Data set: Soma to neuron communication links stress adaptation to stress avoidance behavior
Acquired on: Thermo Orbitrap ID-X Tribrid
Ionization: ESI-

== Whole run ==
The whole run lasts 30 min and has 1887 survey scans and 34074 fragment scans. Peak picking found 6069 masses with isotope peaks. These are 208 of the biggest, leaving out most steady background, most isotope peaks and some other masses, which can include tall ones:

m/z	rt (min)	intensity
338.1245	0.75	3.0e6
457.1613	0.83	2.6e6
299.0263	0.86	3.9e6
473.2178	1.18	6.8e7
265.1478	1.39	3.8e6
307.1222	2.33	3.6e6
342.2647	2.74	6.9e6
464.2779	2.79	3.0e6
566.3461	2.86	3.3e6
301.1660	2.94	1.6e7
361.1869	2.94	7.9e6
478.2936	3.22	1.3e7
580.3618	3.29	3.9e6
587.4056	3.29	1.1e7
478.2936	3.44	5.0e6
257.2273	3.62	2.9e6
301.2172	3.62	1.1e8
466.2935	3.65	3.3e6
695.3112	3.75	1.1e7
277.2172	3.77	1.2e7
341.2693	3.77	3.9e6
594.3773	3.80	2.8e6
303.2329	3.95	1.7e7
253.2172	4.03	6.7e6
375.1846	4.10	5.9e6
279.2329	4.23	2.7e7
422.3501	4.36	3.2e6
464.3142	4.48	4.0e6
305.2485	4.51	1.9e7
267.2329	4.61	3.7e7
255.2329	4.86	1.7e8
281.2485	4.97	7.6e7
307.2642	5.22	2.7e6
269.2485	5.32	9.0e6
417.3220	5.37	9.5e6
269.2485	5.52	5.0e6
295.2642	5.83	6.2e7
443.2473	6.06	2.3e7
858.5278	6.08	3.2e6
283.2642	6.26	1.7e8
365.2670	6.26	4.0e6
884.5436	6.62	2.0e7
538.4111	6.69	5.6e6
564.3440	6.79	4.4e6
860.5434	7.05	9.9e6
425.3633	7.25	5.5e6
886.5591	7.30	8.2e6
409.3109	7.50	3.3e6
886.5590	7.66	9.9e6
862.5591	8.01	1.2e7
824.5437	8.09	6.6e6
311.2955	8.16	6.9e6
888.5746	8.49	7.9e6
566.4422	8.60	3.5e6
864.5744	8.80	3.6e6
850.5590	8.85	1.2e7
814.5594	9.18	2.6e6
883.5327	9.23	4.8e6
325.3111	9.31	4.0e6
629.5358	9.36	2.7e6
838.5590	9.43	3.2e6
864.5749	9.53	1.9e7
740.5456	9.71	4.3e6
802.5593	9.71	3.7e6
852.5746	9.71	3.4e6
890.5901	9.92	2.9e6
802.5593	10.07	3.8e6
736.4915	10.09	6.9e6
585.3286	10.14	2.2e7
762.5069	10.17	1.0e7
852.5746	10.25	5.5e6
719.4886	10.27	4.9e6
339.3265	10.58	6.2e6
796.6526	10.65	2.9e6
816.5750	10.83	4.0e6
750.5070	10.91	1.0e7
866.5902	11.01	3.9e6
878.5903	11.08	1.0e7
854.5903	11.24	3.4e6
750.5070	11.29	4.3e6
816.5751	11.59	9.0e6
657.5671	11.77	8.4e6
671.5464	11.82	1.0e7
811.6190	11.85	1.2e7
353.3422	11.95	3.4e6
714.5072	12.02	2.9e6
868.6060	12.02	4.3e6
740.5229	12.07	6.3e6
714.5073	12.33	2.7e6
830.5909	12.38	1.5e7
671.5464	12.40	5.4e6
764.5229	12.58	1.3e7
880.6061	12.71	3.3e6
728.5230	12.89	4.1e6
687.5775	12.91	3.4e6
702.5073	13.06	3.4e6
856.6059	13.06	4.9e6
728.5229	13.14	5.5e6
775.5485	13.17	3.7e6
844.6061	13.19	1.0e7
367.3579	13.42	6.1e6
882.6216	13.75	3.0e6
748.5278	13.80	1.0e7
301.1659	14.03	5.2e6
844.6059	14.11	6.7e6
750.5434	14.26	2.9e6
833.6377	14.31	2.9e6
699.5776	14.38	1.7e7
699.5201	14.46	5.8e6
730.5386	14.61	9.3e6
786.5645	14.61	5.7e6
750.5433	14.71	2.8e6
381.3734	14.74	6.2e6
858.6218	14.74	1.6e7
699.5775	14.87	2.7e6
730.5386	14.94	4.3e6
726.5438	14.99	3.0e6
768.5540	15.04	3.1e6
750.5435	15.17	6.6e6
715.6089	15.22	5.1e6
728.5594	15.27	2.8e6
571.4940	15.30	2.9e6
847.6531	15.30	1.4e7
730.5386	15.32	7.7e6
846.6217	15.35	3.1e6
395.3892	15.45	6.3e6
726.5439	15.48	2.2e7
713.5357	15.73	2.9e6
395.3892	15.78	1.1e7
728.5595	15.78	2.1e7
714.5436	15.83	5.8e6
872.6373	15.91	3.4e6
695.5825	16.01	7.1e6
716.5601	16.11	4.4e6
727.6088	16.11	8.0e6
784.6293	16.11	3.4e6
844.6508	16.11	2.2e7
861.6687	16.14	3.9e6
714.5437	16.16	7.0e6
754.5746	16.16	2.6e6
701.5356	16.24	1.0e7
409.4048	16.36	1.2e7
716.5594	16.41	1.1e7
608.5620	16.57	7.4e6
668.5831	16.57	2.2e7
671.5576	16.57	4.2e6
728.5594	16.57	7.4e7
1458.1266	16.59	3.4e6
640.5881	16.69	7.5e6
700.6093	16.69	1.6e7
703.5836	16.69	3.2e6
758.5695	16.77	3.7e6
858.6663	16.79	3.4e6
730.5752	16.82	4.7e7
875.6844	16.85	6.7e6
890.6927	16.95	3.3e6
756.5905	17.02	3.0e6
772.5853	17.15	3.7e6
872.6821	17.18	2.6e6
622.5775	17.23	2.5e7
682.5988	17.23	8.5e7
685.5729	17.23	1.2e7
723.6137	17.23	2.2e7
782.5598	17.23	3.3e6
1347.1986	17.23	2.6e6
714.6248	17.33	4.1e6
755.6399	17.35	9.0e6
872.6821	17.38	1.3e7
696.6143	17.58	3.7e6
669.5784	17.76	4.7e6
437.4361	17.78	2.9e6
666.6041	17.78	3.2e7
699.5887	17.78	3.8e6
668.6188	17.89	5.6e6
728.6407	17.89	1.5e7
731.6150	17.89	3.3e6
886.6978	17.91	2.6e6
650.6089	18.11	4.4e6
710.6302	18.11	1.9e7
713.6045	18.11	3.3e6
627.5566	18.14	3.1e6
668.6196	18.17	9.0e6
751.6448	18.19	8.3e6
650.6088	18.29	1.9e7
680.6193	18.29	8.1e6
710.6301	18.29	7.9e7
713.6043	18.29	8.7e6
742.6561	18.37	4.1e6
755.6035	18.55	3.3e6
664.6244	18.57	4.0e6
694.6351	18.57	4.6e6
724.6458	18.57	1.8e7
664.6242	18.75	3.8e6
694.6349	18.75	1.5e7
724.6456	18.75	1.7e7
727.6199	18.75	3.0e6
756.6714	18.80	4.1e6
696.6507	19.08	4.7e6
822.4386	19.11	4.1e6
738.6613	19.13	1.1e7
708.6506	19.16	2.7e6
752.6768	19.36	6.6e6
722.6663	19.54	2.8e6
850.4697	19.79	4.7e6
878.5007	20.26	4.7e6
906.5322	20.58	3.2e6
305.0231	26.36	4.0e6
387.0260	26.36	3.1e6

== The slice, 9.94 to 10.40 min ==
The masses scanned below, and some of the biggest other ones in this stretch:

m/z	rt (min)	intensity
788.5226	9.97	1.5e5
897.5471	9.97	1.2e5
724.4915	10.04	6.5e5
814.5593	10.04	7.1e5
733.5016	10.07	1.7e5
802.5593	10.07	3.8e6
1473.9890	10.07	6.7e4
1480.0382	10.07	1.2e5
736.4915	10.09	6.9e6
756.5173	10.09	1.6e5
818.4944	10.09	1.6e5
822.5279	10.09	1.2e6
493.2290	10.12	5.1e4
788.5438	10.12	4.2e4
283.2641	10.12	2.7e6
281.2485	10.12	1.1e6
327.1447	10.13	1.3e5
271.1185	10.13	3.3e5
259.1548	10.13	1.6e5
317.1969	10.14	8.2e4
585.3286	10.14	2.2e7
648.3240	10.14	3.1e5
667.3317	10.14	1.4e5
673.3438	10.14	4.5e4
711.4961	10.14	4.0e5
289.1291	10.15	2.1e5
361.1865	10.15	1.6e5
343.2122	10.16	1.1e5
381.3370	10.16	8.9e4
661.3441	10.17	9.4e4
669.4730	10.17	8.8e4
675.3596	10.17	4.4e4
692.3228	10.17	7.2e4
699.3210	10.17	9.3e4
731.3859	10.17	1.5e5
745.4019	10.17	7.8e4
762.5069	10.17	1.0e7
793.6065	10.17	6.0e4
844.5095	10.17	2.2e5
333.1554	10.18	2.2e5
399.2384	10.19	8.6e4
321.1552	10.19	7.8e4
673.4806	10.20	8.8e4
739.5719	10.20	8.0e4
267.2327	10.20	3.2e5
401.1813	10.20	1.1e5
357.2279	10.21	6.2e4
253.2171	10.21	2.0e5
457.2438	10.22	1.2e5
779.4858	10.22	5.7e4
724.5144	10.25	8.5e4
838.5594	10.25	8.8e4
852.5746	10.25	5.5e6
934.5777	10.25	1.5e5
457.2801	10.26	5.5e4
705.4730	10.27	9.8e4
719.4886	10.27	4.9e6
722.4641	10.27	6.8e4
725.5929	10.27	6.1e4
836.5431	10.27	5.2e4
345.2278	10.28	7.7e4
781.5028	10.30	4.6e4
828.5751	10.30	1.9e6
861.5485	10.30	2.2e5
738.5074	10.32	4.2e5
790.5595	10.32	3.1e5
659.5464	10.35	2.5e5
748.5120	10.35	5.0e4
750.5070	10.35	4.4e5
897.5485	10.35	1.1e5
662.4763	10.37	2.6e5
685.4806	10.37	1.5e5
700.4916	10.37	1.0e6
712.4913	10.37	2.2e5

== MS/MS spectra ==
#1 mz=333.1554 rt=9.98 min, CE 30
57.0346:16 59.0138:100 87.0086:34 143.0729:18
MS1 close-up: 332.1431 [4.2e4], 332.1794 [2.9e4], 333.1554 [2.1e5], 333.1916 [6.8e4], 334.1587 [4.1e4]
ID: The ion is C15H25O8-. This scan alone may not settle the call. Confidence 0.96.
Peak assignments: 57.0346 = C3H5O-; 59.0138 = C2H3O2-; 87.0086 = C3H3O3-

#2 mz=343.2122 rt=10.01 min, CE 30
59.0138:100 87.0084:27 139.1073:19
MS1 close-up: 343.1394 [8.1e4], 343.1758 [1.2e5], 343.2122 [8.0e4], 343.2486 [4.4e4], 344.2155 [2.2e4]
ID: The ion is C18H31O6-. Confidence 0.98.
Peak assignments: 59.0138 = C2H3O2-; 87.0084 = C3H3O3-

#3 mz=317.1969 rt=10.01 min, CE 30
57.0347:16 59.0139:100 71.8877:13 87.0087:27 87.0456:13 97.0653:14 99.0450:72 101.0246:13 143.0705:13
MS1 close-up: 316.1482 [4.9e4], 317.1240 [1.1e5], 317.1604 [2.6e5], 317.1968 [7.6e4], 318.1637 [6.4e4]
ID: The ion is C16H29O6-. Confidence 0.98.
Peak assignments: 57.0347 = C3H5O-; 59.0139 = C2H3O2-; 87.0087 = C3H3O3-; 87.0456 = C4H7O2-; 97.0653 = C6H9O-; 99.0450 = C5H7O2-; 101.0246 = C4H5O3-; 143.0705 = C7H11O3-

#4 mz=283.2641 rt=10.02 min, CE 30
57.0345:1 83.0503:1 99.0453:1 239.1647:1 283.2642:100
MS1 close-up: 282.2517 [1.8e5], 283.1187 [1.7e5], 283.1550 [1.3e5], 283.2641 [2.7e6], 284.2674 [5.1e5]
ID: The ion is C18H35O2-. Possibly formed in the source. Confidence 0.96.
Peak assignments: 57.0345 = C3H5O-; 83.0503 = C5H7O-; 99.0453 = C5H7O2-; 283.2642 = C18H35O2- (precursor)

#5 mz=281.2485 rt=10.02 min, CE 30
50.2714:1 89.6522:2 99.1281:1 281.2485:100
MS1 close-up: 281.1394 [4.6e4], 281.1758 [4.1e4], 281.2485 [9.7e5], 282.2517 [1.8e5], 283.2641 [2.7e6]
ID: The ion is C18H33O2-. This scan alone may not settle the call.

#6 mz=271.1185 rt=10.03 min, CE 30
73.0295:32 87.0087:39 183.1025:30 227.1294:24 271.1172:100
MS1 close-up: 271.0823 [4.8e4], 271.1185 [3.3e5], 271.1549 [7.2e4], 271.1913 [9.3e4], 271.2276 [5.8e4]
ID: The ion is C13H19O6-. Confidence 0.97.
Peak assignments: 73.0295 = C3H5O2-; 87.0087 = C3H3O3-; 183.1025 = C10H15O3- (loss of C3H4O3); 227.1294 = C12H19O4- (loss of CO2); 271.1172 = C13H19O6- (precursor)

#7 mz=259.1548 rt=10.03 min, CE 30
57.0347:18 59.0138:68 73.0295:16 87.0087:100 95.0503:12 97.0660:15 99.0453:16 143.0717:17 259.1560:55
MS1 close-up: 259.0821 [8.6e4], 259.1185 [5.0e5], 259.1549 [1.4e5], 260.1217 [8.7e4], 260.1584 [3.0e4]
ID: The ion is C13H23O5-. Confidence 1.00.
Peak assignments: 57.0347 = C3H5O-; 59.0138 = C2H3O2-; 73.0295 = C3H5O2-; 87.0087 = C3H3O3-; 95.0503 = C6H7O-; 97.0660 = C6H9O-; 99.0453 = C5H7O2-; 143.0717 = C7H11O3-; 259.1560 = C13H23O5- (precursor)

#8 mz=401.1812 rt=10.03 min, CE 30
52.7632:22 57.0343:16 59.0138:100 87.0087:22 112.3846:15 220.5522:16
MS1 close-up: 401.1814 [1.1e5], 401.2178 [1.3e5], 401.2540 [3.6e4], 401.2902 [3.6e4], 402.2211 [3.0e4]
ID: The ion is C19H29O9-. Confidence 0.99. The spectrum may be mixed.
Peak assignments: 57.0343 = C3H5O-; 59.0138 = C2H3O2-; 87.0087 = C3H3O3-

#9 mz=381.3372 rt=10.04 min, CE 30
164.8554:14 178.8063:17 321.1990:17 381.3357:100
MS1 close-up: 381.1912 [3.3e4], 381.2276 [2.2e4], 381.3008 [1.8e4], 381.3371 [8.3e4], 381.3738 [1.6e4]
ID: Tentative composition C24H45O3-. This scan alone may not settle the call. The spectrum may be mixed.

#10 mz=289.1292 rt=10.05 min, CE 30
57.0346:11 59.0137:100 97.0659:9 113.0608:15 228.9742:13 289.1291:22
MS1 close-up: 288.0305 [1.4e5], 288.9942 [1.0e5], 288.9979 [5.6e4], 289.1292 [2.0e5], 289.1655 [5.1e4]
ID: Tentative composition C13H21O7-. Confidence 0.80. The spectrum may be mixed.
Peak assignments: 57.0346 = C3H5O-; 59.0137 = C2H3O2-; 97.0659 = C6H9O-; 113.0608 = C6H9O2-; 289.1291 = C13H21O7- (precursor)

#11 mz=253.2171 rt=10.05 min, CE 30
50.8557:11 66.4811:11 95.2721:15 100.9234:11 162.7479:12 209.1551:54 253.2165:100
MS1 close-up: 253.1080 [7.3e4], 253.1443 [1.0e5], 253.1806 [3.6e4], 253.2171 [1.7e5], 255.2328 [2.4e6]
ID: The ion is C16H29O2-. This scan alone may not settle the call. The spectrum may be mixed.

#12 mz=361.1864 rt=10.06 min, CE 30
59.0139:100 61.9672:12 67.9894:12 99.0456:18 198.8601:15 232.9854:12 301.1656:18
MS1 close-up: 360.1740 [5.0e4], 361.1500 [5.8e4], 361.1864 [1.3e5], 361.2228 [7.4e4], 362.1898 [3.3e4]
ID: Tentative composition C17H29O8-. Confidence 0.70.
Peak assignments: 59.0139 = C2H3O2-; 67.9894 = C3O2-•; 99.0456 = C5H7O2-; 301.1656 = C15H25O6- (loss of C2H4O2)

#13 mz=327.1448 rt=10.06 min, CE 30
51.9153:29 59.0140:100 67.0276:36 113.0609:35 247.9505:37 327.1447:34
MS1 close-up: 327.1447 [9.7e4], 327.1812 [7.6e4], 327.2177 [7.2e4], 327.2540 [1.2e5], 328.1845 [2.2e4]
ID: Tentative composition C16H23O7-. This scan alone may not settle the call. Confidence 0.84. The spectrum may be mixed.
Peak assignments: 59.0140 = C2H3O2-; 113.0609 = C6H9O2-; 327.1447 = C16H23O7- (precursor)

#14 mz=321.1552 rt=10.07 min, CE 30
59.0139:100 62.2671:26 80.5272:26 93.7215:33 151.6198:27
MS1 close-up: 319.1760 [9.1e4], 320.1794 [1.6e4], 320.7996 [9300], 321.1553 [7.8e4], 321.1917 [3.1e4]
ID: The ion is C14H25O8-. This scan alone may not settle the call. Much of the strong signal is not assigned to this ion.

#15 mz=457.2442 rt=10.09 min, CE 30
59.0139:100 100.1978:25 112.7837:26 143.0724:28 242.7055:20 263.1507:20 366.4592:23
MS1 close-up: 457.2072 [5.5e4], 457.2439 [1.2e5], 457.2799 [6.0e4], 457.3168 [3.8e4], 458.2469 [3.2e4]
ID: Tentative composition C23H37O9-. This scan alone may not settle the call. The spectrum may be mixed.

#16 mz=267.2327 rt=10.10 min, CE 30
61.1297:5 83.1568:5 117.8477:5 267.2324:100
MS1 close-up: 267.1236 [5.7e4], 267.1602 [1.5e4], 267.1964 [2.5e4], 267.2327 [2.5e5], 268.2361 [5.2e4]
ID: The ion is C17H31O2-. This scan alone may not settle the call.

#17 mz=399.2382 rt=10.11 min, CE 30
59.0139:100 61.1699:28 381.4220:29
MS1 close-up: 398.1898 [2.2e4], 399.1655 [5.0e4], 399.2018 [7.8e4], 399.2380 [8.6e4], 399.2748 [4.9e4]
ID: The ion is C21H35O7-. This scan alone may not settle the call. Confidence 0.92. The spectrum may be mixed.
Peak assignments: 59.0139 = C2H3O2-

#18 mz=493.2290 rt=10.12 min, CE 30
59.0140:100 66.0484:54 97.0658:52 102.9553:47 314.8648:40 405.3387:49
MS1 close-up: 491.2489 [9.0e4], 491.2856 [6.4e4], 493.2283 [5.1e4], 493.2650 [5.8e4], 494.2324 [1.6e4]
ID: Tentative composition C22H37O12-. Another ion of the same compound would help confirm this. Confidence 0.84. The spectrum may be mixed.
Peak assignments: 59.0140 = C2H3O2-; 97.0658 = C6H9O-

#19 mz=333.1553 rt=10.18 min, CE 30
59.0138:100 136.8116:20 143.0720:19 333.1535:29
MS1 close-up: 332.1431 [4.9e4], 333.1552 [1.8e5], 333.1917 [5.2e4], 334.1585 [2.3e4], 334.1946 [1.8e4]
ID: The ion is C15H25O8-. This scan alone may not settle the call. Confidence 0.96.
Peak assignments: 59.0138 = C2H3O2-; 143.0720 = C7H11O3-; 333.1535 = C15H25O8- (precursor)

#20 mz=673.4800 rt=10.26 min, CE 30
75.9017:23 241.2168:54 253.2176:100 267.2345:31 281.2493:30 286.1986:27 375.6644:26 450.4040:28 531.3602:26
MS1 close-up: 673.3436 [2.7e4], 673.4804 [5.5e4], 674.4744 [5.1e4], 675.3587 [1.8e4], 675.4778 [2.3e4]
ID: Tentative composition C37H70O8P-. Confidence 0.63.
Ranked candidates for C37H71O8P [M-H]-: CCCCCCCCC=CCCCCCCCC(=O)OC(COC(=O)CCCCCCCCCCCCCC)COP(=O)(O)OC: 0.11; CCCCCCCC=CCCCCCCCC(=O)OC(COC(=O)CCCCCCCCCCCCCC)COP(=O)(O)OCC: 0.05; something else: 0.84
Peak assignments: 241.2168 = C15H29O2-; 253.2176 = C16H29O2-; 281.2493 = C18H33O2-

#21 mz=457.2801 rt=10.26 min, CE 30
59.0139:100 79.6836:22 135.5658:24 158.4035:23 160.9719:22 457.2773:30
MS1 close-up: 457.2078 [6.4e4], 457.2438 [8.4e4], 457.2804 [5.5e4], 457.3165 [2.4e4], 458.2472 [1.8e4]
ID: The ion is C24H41O8-. This scan alone may not settle the call. Confidence 0.91. The spectrum may be mixed.
Peak assignments: 59.0139 = C2H3O2-; 160.9719 = C4HO7-; 457.2773 = C24H41O8- (precursor)

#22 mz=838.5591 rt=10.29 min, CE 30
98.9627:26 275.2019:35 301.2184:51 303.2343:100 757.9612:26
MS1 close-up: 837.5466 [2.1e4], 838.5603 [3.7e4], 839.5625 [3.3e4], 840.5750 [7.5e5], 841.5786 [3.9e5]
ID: Tentative composition C46H81NO10P-.

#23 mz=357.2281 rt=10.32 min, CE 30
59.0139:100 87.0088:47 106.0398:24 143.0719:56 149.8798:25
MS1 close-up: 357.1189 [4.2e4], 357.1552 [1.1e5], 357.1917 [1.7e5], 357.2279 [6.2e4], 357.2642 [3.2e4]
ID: Tentative composition C19H33O6-. Confidence 0.64. The spectrum may be mixed.
Peak assignments: 59.0139 = C2H3O2-; 87.0088 = C3H3O3-; 143.0719 = C7H11O3-

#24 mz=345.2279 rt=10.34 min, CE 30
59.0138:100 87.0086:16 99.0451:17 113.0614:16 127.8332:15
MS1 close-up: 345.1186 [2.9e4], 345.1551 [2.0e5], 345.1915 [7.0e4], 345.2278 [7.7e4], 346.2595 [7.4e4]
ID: The ion is C18H33O6-. Confidence 0.99.
Peak assignments: 59.0138 = C2H3O2-; 87.0086 = C3H3O3-; 99.0451 = C5H7O2-; 113.0614 = C6H9O2-

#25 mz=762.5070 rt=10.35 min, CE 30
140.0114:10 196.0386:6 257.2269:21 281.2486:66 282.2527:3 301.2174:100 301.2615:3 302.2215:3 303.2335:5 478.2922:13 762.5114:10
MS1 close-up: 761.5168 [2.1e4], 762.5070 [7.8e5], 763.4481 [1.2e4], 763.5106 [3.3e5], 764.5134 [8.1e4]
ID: Lipid: PE 18:1_20:5 (C43H74NO8P, [M-H]-).
Peak assignments: 140.0114 = C2H7NO4P-; 196.0386 = C5H11NO5P-; 257.2269 = C19H29-; 281.2486 = C18H33O2-; 301.2174 = C20H29O2-; 303.2335 = C20H31O2-; 762.5114 = C43H73NO8P- (precursor)

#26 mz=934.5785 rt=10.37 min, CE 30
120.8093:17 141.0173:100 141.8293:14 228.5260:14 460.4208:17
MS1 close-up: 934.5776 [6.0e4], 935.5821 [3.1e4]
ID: Tentative composition C49H86NNaO12P-. Another ion of the same compound would help confirm this. Confidence 0.60.
Peak assignments: 141.0173 = C4H6NaO4-

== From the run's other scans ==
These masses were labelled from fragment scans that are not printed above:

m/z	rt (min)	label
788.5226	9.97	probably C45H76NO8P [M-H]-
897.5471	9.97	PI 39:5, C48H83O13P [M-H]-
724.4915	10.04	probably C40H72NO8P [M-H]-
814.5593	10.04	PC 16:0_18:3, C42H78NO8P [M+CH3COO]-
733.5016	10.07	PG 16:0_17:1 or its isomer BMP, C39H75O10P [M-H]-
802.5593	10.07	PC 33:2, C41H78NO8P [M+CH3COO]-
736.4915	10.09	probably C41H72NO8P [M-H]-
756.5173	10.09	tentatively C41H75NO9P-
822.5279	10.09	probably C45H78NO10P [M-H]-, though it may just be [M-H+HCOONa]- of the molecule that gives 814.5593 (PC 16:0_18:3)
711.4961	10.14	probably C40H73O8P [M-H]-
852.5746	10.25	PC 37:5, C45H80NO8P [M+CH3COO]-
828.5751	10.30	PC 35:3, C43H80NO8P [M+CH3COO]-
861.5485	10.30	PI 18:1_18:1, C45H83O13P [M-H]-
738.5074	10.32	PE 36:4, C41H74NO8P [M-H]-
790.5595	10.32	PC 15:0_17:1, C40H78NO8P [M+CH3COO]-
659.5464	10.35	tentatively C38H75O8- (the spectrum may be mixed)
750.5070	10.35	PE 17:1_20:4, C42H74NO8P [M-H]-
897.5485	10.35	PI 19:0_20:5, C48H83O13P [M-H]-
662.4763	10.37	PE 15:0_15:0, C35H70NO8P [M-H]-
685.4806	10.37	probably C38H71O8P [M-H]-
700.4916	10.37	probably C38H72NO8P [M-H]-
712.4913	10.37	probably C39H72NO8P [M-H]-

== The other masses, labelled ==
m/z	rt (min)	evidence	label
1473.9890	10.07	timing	probably [2M-H]- of the molecule that gives 736.4915 (C41H72NO8P)
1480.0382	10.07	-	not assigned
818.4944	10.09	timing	probably [M-H+CH3COONa]- of the molecule that gives 736.4915 (C41H72NO8P)
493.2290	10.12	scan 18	tentatively C22H37O12- (the spectrum may be mixed)
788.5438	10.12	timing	probably [M+HCOO]- of the molecule that gives 802.5593 (PC 33:2)
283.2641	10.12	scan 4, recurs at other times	C18H35O2- (perhaps background, or a peak's tail)
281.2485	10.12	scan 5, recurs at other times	probably C18H33O2- (perhaps background, or a peak's tail)
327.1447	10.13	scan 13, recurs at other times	tentatively C16H23O7- (the spectrum may be mixed) (perhaps background, or a peak's tail)
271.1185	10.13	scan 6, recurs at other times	C13H19O6- (perhaps background, or a peak's tail)
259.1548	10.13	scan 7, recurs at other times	C13H23O5- (perhaps background, or a peak's tail)
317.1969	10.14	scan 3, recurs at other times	C16H29O6- (perhaps background, or a peak's tail)
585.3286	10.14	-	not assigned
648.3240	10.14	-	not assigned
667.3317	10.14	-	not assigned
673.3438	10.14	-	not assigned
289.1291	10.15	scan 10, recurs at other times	tentatively C13H21O7- (the spectrum may be mixed) (perhaps background, or a peak's tail)
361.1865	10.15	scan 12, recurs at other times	tentatively C17H29O8- (perhaps background, or a peak's tail)
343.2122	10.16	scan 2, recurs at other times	C18H31O6- (perhaps background, or a peak's tail)
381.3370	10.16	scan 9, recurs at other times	tentatively C24H45O3- (the spectrum may be mixed) (perhaps background, or a peak's tail)
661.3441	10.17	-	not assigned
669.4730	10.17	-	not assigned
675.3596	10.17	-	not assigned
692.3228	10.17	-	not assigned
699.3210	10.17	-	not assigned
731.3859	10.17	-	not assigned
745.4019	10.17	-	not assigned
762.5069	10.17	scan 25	PE 18:1_20:5, C43H74NO8P [M-H]-
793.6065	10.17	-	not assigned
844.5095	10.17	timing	probably [M-H+CH3COONa]- of the molecule that gives 762.5069 (PE 18:1_20:5)
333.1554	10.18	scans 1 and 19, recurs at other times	probably C15H25O8- (perhaps background, or a peak's tail)
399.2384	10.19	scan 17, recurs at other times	probably C21H35O7- (the spectrum may be mixed) (perhaps background, or a peak's tail)
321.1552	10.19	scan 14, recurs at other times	probably C14H25O8- (the spectrum may be mixed) (perhaps background, or a peak's tail)
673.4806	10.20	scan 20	tentatively C37H70O8P-
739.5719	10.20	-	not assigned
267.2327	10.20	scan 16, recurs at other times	probably C17H31O2- (perhaps background, or a peak's tail)
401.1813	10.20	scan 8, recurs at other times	C19H29O9- (the spectrum may be mixed) (perhaps background, or a peak's tail)
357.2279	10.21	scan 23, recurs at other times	tentatively C19H33O6- (the spectrum may be mixed) (perhaps background, or a peak's tail)
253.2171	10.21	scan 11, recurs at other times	probably C16H29O2- (the spectrum may be mixed) (perhaps background, or a peak's tail)
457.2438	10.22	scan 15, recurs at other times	tentatively C23H37O9- (the spectrum may be mixed) (perhaps background, or a peak's tail)
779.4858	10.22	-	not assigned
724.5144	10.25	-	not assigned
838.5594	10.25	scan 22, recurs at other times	tentatively C46H81NO10P- (perhaps background, or a peak's tail)
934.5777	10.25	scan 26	tentatively C49H86NNaO12P-
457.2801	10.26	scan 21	probably C24H41O8- (the spectrum may be mixed)
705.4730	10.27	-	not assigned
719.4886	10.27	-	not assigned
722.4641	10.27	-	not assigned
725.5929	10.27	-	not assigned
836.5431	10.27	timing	probably [M-H+HCOONa]- of the molecule that gives 828.5751 (PC 35:3)
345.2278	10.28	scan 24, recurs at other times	C18H33O6- (perhaps background, or a peak's tail)
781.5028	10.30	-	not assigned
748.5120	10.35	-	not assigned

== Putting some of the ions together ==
- At 10.07 min, 2 masses probably come from one molecule, PC 33:2 (C41H78NO8P): 802.5593 [M+CH3COO]- and 788.5438 [M+HCOO]-.
- At 10.09 min, 3 masses probably come from one molecule, C41H72NO8P: 736.4915 [M-H]-, 818.4944 [M-H+CH3COONa]- and 1473.9890 [2M-H]-.
- At 10.17 min, 2 masses probably come from one molecule, PE 18:1_20:5 (C43H74NO8P): 762.5069 [M-H]- and 844.5095 [M-H+CH3COONa]-.
- At 10.30 min, 2 masses probably come from one molecule, PC 35:3 (C43H80NO8P): 828.5751 [M+CH3COO]- and 836.5431 [M-H+HCOONa]-.